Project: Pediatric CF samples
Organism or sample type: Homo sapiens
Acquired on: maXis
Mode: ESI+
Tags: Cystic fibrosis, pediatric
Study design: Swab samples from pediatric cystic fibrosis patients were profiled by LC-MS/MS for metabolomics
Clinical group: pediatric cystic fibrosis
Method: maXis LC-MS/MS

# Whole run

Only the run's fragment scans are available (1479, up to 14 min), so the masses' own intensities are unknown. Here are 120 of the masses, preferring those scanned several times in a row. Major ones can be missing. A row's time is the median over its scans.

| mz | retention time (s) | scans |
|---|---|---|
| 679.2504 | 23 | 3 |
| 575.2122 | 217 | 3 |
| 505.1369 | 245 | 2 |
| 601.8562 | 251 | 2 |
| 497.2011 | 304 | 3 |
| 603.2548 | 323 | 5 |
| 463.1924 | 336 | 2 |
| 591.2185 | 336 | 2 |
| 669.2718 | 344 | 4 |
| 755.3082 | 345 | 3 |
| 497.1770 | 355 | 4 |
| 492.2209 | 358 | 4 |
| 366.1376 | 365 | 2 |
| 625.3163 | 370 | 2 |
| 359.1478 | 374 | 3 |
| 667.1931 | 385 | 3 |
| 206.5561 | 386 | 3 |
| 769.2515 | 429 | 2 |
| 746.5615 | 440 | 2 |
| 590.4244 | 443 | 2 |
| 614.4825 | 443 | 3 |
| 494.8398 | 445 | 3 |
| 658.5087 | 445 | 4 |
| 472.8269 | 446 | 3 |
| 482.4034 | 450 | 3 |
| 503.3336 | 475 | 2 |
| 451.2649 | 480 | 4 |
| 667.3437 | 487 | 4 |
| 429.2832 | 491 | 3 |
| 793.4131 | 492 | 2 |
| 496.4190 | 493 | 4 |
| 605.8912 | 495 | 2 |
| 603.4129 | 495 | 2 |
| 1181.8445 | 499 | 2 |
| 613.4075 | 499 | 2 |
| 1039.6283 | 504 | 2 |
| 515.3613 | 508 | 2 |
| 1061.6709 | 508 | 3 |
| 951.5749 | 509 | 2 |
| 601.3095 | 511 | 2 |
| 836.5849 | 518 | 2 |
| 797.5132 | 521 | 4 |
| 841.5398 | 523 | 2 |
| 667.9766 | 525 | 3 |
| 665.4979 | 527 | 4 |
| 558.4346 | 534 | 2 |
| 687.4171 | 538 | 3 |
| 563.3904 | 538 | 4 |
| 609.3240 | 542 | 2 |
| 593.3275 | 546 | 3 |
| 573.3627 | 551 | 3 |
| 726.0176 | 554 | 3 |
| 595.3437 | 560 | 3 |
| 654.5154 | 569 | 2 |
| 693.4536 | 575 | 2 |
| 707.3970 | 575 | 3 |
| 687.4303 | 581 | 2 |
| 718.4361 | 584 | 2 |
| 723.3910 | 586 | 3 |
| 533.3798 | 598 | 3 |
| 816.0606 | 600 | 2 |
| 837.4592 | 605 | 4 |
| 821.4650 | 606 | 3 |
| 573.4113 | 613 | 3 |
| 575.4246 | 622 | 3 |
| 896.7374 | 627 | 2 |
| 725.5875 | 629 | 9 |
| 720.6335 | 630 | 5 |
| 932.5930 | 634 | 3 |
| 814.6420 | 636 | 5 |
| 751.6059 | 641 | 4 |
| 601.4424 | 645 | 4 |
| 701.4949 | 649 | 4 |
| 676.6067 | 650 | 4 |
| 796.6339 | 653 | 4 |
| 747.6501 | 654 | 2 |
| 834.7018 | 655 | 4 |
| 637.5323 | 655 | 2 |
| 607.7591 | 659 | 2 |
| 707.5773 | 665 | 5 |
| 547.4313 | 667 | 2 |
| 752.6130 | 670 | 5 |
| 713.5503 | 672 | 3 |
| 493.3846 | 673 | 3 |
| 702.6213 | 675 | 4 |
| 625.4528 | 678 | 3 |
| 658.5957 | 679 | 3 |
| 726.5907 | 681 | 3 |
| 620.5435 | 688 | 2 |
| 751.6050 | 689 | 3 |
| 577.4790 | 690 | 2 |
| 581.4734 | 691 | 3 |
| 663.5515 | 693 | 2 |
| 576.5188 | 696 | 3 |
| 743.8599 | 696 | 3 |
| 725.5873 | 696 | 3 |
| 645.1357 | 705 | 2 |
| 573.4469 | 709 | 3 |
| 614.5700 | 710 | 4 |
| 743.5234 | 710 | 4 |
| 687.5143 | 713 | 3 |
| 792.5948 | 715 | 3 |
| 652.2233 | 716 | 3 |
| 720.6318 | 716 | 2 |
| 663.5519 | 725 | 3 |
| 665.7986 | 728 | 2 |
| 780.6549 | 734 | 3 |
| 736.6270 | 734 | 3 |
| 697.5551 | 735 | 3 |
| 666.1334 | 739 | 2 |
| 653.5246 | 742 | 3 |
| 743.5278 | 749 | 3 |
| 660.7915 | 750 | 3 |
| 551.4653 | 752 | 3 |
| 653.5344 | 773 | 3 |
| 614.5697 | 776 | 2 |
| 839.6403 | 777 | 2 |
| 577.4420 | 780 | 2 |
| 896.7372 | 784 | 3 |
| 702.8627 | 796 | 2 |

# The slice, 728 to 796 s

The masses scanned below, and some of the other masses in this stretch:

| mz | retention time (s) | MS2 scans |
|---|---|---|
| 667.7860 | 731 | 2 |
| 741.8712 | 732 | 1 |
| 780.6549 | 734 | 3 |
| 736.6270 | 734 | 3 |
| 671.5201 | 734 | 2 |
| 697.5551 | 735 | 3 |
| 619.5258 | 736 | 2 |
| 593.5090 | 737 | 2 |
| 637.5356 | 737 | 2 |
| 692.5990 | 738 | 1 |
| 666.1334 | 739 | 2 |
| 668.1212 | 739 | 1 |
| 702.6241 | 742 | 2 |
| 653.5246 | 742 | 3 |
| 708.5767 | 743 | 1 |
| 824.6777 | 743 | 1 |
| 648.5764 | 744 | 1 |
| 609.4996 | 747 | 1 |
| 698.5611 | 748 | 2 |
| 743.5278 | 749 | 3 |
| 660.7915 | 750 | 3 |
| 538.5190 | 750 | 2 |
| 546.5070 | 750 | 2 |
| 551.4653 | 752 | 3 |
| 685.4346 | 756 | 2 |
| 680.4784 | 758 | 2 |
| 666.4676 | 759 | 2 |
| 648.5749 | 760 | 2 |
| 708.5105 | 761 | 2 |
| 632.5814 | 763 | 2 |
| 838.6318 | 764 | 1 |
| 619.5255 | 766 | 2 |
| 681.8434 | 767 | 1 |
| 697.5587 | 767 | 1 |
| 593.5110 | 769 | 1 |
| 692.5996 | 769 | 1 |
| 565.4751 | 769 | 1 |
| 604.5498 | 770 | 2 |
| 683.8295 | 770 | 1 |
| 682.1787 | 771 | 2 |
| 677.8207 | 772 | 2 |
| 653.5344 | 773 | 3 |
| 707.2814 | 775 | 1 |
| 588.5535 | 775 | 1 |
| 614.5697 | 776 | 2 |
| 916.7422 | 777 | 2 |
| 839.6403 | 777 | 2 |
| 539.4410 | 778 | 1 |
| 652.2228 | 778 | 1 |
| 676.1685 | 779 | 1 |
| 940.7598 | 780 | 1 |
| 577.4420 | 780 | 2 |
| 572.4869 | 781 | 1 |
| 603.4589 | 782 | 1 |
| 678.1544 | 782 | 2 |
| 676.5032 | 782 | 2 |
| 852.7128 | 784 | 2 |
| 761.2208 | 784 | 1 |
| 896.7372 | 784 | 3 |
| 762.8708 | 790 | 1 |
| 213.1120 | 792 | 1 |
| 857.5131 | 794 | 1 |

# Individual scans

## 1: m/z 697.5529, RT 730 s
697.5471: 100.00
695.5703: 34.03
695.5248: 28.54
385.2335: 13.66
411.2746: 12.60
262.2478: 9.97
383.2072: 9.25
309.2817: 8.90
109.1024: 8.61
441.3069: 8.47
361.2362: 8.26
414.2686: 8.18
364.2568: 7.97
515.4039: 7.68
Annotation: No confident match or formula.

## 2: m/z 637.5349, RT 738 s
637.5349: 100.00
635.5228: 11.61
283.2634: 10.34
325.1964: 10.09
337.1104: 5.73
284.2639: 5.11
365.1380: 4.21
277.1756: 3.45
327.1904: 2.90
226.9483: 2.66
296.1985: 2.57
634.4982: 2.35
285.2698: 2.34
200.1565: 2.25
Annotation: Best ion formula, uncertain: C39H73O6+. A better scan would help confirm this.

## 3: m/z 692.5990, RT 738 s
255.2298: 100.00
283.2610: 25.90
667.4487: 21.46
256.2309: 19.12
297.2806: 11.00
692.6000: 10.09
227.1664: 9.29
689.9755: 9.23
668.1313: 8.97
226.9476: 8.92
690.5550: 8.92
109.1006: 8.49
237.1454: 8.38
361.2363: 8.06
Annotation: Small ions: 109.1006 C8H13+.

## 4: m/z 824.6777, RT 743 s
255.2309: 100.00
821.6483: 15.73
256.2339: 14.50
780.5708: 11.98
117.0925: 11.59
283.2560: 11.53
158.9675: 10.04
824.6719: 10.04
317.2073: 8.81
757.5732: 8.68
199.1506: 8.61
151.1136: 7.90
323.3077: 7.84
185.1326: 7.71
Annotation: Best ion formula, uncertain: C52H90NO6+.
Peaks:
- 185.1326: C14H17+
- 255.2309: C16H31O2+
- 824.6719: C52H90NO6+ precursor

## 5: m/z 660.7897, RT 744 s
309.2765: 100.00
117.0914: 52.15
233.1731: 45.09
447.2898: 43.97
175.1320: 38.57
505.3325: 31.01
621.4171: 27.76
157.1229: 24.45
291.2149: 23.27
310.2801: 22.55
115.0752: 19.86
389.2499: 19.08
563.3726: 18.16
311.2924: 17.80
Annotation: Small ions: 117.0914 C6H13O2+, 115.0752 C6H11O2+.

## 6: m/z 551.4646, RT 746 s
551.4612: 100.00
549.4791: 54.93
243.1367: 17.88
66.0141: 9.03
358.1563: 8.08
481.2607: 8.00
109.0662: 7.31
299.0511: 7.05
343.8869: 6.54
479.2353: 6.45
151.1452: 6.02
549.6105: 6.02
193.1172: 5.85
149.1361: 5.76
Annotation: Best ion formula, uncertain: C32H64NaO5+. Another ion of the same compound would help confirm this.

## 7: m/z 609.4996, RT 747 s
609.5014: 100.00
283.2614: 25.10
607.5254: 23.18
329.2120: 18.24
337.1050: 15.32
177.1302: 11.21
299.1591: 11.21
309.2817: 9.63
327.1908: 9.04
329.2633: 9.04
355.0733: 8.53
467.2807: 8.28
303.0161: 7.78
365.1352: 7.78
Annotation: Not annotated.

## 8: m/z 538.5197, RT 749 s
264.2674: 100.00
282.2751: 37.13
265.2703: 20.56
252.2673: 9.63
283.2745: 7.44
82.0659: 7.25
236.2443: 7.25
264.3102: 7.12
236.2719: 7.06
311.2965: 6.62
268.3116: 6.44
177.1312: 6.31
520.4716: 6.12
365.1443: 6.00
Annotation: Likely the lipid Cer 34:1;O2 (C34H67NO3, [M+H]+). A better scan would help confirm this.
Peaks:
- 252.2673: C17H34N+
- 264.2674: C18H34N+

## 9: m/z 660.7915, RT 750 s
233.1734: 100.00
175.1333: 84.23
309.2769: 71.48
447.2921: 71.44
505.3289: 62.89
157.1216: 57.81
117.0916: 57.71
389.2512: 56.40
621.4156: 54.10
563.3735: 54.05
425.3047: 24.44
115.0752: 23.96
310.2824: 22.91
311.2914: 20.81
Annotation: Small ions: 115.0752 C6H11O2+.

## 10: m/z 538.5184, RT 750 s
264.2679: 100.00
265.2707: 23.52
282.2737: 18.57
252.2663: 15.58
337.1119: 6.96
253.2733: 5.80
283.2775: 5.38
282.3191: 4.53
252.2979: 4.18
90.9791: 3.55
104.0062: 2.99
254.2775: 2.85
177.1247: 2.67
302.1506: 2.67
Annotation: Likely the lipid Cer 34:1;O2 (C34H67NO3, [M+H]+). A better scan would help confirm this.
Peaks:
- 264.2679: C18H34N+

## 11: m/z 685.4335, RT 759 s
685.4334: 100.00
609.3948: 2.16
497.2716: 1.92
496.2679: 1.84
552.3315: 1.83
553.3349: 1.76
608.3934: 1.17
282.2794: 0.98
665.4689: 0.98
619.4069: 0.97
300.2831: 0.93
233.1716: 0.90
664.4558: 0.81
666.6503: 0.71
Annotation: Best ion formula, uncertain: C42H63NaO4P+. Another ion of the same compound would help confirm this.

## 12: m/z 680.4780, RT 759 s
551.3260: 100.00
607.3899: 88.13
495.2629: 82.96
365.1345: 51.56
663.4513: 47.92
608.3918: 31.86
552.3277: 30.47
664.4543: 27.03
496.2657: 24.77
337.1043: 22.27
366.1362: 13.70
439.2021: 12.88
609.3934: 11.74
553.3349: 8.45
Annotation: Likely Tris(2,4-di-tert-butylphenyl)phosphate, CC(C)(C)c1ccc(OP(=O)(Oc2ccc(C(C)(C)C)cc2C(C)(C)C)Oc2ccc(C(C)(C)C)cc2C(C)(C)C)c(C(C)(C)C)c1 (C42H63O4P, [M+NH4]+). Class: Organic phosphoric acids and derivatives.
Chance of each structure for C42H63O4P [M+NH4]+:
- Tris(2,4-di-tert-butylphenyl)phosphate, CC(C)(C)c1ccc(OP(=O)(Oc2ccc(C(C)(C)C)cc2C(C)(C)C)Oc2ccc(C(C)(C)C)cc2C(C)(C)C)c(C(C)(C)C)c1, p=79%
- other, p=21%
Peaks:
- 439.2021: C26H32O4P+
- 495.2629: C30H40O4P+
- 551.3260: C34H48O4P+
- 607.3899: C38H56O4P+
- 663.4513: C42H64O4P+

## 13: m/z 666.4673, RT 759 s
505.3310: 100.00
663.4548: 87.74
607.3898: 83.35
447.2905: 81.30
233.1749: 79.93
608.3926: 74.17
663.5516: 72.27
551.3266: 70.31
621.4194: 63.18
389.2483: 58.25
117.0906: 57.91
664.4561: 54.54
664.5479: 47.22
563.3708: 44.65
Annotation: Small ions: 117.0906 C6H13O2+.

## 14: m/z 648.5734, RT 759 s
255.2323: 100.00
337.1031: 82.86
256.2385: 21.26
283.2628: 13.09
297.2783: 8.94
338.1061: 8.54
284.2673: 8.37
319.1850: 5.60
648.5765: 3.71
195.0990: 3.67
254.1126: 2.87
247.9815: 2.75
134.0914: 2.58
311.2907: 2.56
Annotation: Tentative formulas, best first: C41H78NO2S+ 0.69. Under C41H78NO2S+: peaks explained: 297.2783 C19H37O2+, 283.2628 C18H35O2+, 255.2323 C16H31O2+.

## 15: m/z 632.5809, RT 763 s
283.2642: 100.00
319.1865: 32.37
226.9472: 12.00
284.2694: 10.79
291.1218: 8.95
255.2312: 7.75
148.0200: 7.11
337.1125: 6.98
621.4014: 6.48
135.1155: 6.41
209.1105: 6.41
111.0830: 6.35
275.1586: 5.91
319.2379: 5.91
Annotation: Composition C37H78NO6+; not identified further. A better scan would help confirm this.

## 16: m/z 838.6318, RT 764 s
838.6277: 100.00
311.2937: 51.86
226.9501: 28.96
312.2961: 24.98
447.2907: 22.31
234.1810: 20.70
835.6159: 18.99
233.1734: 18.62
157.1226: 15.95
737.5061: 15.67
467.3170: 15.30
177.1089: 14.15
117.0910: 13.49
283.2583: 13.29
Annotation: Small ions: 157.1226 C9H17O2+, 117.0910 C6H13O2+.

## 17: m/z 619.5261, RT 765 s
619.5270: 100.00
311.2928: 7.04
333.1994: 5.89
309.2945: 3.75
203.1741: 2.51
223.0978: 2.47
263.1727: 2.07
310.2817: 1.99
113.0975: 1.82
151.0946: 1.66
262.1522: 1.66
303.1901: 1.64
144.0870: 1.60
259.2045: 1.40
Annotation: Best ion formula, uncertain: C39H71O5+. A better scan would help confirm this.

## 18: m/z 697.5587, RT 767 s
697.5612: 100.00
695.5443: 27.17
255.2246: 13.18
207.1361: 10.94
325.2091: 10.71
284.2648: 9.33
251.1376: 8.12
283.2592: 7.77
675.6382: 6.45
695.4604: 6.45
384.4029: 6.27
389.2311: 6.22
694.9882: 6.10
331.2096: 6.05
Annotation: No confident match or formula.

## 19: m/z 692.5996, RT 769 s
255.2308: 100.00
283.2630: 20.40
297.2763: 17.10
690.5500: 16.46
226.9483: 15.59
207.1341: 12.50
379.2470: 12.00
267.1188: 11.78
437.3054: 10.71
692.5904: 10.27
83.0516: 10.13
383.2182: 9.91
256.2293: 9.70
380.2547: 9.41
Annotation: No annotation.

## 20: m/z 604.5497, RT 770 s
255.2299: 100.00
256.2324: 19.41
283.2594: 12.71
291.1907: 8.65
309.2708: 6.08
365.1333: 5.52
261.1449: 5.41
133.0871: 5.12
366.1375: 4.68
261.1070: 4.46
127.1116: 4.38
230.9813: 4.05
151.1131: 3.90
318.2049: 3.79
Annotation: Tentative formulas, best first: C35H74NO6+ 0.20.

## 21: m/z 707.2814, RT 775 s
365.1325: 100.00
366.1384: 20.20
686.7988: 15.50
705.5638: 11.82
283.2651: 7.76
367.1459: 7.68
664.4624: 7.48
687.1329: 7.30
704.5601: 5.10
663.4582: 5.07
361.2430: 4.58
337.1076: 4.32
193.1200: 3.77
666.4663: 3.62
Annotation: Best ion formula, uncertain: C40H44NaO10+.
Peaks:
- 337.1076: C20H17O5+
- 365.1325: C29H17+

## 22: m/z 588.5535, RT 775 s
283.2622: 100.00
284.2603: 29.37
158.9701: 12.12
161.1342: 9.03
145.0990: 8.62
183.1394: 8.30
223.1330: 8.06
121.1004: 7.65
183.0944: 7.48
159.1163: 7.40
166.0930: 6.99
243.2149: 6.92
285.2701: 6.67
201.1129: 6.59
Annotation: Small ions: 159.1163 C12H15+, 121.1004 C9H13+. Tentative formulas, best first: C35H74NO5+ 0.25.

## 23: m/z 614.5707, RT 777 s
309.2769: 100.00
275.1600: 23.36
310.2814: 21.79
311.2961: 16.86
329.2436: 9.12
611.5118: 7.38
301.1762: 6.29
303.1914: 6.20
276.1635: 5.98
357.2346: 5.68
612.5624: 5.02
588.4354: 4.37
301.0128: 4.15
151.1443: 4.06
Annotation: Best ion formula, uncertain: C37H76NO5+.
Peaks:
- 309.2769: C20H37O2+

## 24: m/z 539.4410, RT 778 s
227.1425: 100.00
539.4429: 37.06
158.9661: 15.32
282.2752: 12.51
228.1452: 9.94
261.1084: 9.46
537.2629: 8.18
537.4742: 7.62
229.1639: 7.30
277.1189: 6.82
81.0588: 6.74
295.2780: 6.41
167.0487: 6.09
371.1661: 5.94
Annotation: Tentative formulas, best first: C31H59N2O5+ 0.09.

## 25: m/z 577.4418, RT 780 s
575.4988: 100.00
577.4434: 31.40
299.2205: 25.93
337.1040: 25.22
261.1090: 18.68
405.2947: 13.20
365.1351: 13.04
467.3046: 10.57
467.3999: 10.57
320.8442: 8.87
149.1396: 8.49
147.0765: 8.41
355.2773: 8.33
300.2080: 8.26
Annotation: Best ion formula, uncertain: C33H62NaO6+. Another ion of the same compound would help confirm this. Much of the strong signal is not assigned to this ion.

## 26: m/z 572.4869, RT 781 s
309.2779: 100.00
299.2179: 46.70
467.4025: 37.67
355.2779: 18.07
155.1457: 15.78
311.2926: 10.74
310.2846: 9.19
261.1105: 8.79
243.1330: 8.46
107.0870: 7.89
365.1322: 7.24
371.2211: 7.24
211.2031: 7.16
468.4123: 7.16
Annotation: Best ion formula, uncertain: C33H66NO6+.

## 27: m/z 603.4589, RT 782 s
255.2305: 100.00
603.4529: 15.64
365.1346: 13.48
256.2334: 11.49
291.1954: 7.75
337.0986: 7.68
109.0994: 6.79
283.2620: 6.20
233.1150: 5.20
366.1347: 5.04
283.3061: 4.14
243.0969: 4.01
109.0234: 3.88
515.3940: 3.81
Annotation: Best ion formula, uncertain: C37H63O6+.
Peaks:
- 255.2305: C16H31O2+
- 283.2620: C18H35O2+
- 291.1954: C18H27O3+

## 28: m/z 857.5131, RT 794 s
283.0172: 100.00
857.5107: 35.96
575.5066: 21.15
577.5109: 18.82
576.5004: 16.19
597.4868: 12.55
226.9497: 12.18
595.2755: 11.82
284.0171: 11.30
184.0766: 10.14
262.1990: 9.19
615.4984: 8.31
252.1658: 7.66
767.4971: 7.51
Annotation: Likely the lipid PI 34:2 (C43H79O13P, [M+Na]+).
Peaks:
- 283.0172: C6H13NaO9P+
- 857.5107: C43H79NaO13P+ precursor

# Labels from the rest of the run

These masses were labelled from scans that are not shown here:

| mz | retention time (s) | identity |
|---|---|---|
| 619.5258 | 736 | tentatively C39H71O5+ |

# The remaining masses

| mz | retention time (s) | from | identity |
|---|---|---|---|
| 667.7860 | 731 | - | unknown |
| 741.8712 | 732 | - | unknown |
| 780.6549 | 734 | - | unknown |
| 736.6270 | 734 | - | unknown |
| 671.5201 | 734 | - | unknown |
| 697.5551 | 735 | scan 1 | unknown |
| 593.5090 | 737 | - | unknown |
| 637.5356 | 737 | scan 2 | tentatively C39H73O6+ |
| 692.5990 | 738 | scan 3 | unknown |
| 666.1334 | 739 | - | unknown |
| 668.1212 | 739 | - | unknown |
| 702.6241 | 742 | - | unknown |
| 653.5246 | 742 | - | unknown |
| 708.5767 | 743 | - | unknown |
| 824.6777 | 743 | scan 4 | tentatively C52H90NO6+ |
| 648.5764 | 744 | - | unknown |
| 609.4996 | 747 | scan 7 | unknown |
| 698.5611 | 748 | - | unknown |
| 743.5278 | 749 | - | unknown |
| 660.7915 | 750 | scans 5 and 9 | unknown |
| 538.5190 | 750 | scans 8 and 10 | likely Cer 34:1;O2, C34H67NO3 [M+H]+ |
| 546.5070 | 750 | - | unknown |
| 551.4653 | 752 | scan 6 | tentatively C32H64NaO5+ |
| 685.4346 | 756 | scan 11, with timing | probably [M+Na]+ of the molecule that gives 680.4784 (likely Tris(2,4-di-tert-butylphenyl)phosphate), usually a lab contaminant |
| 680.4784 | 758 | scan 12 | likely Tris(2,4-di-tert-butylphenyl)phosphate, C42H63O4P [M+NH4]+, usually a lab contaminant |
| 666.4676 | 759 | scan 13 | unknown |
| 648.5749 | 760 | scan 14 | unknown |
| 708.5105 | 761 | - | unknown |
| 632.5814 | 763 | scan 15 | probably C37H78NO6+ |
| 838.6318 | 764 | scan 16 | unknown |
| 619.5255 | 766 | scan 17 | tentatively C39H71O5+ |
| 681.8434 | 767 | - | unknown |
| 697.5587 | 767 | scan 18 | unknown |
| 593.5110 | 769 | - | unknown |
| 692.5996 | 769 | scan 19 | unknown |
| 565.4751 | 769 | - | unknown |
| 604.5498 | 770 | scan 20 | unknown |
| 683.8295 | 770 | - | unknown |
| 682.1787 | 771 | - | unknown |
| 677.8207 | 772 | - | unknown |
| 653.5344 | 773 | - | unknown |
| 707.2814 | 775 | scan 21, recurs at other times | tentatively C40H44NaO10+ (perhaps background, or a peak's tail) |
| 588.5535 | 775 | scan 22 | unknown |
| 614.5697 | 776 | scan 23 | tentatively C37H76NO5+ |
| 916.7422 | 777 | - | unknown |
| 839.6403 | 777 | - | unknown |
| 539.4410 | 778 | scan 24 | unknown |
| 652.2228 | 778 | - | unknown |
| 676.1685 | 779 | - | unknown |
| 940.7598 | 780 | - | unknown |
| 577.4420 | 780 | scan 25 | tentatively C33H62NaO6+ (the spectrum may be mixed) |
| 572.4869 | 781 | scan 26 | tentatively C33H66NO6+ |
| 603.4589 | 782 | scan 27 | tentatively C37H63O6+ |
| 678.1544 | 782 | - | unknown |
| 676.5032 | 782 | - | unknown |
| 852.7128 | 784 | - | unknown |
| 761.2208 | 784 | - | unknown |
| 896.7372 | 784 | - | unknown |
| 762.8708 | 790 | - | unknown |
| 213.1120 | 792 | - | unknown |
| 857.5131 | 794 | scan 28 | likely PI 34:2, C43H79O13P [M+Na]+ |

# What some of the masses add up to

- At 758 s, 2 masses probably come from one molecule, likely Tris(2,4-di-tert-butylphenyl)phosphate (C42H63O4P), usually a lab contaminant: 680.4784 [M+NH4]+ and 685.4346 [M+Na]+.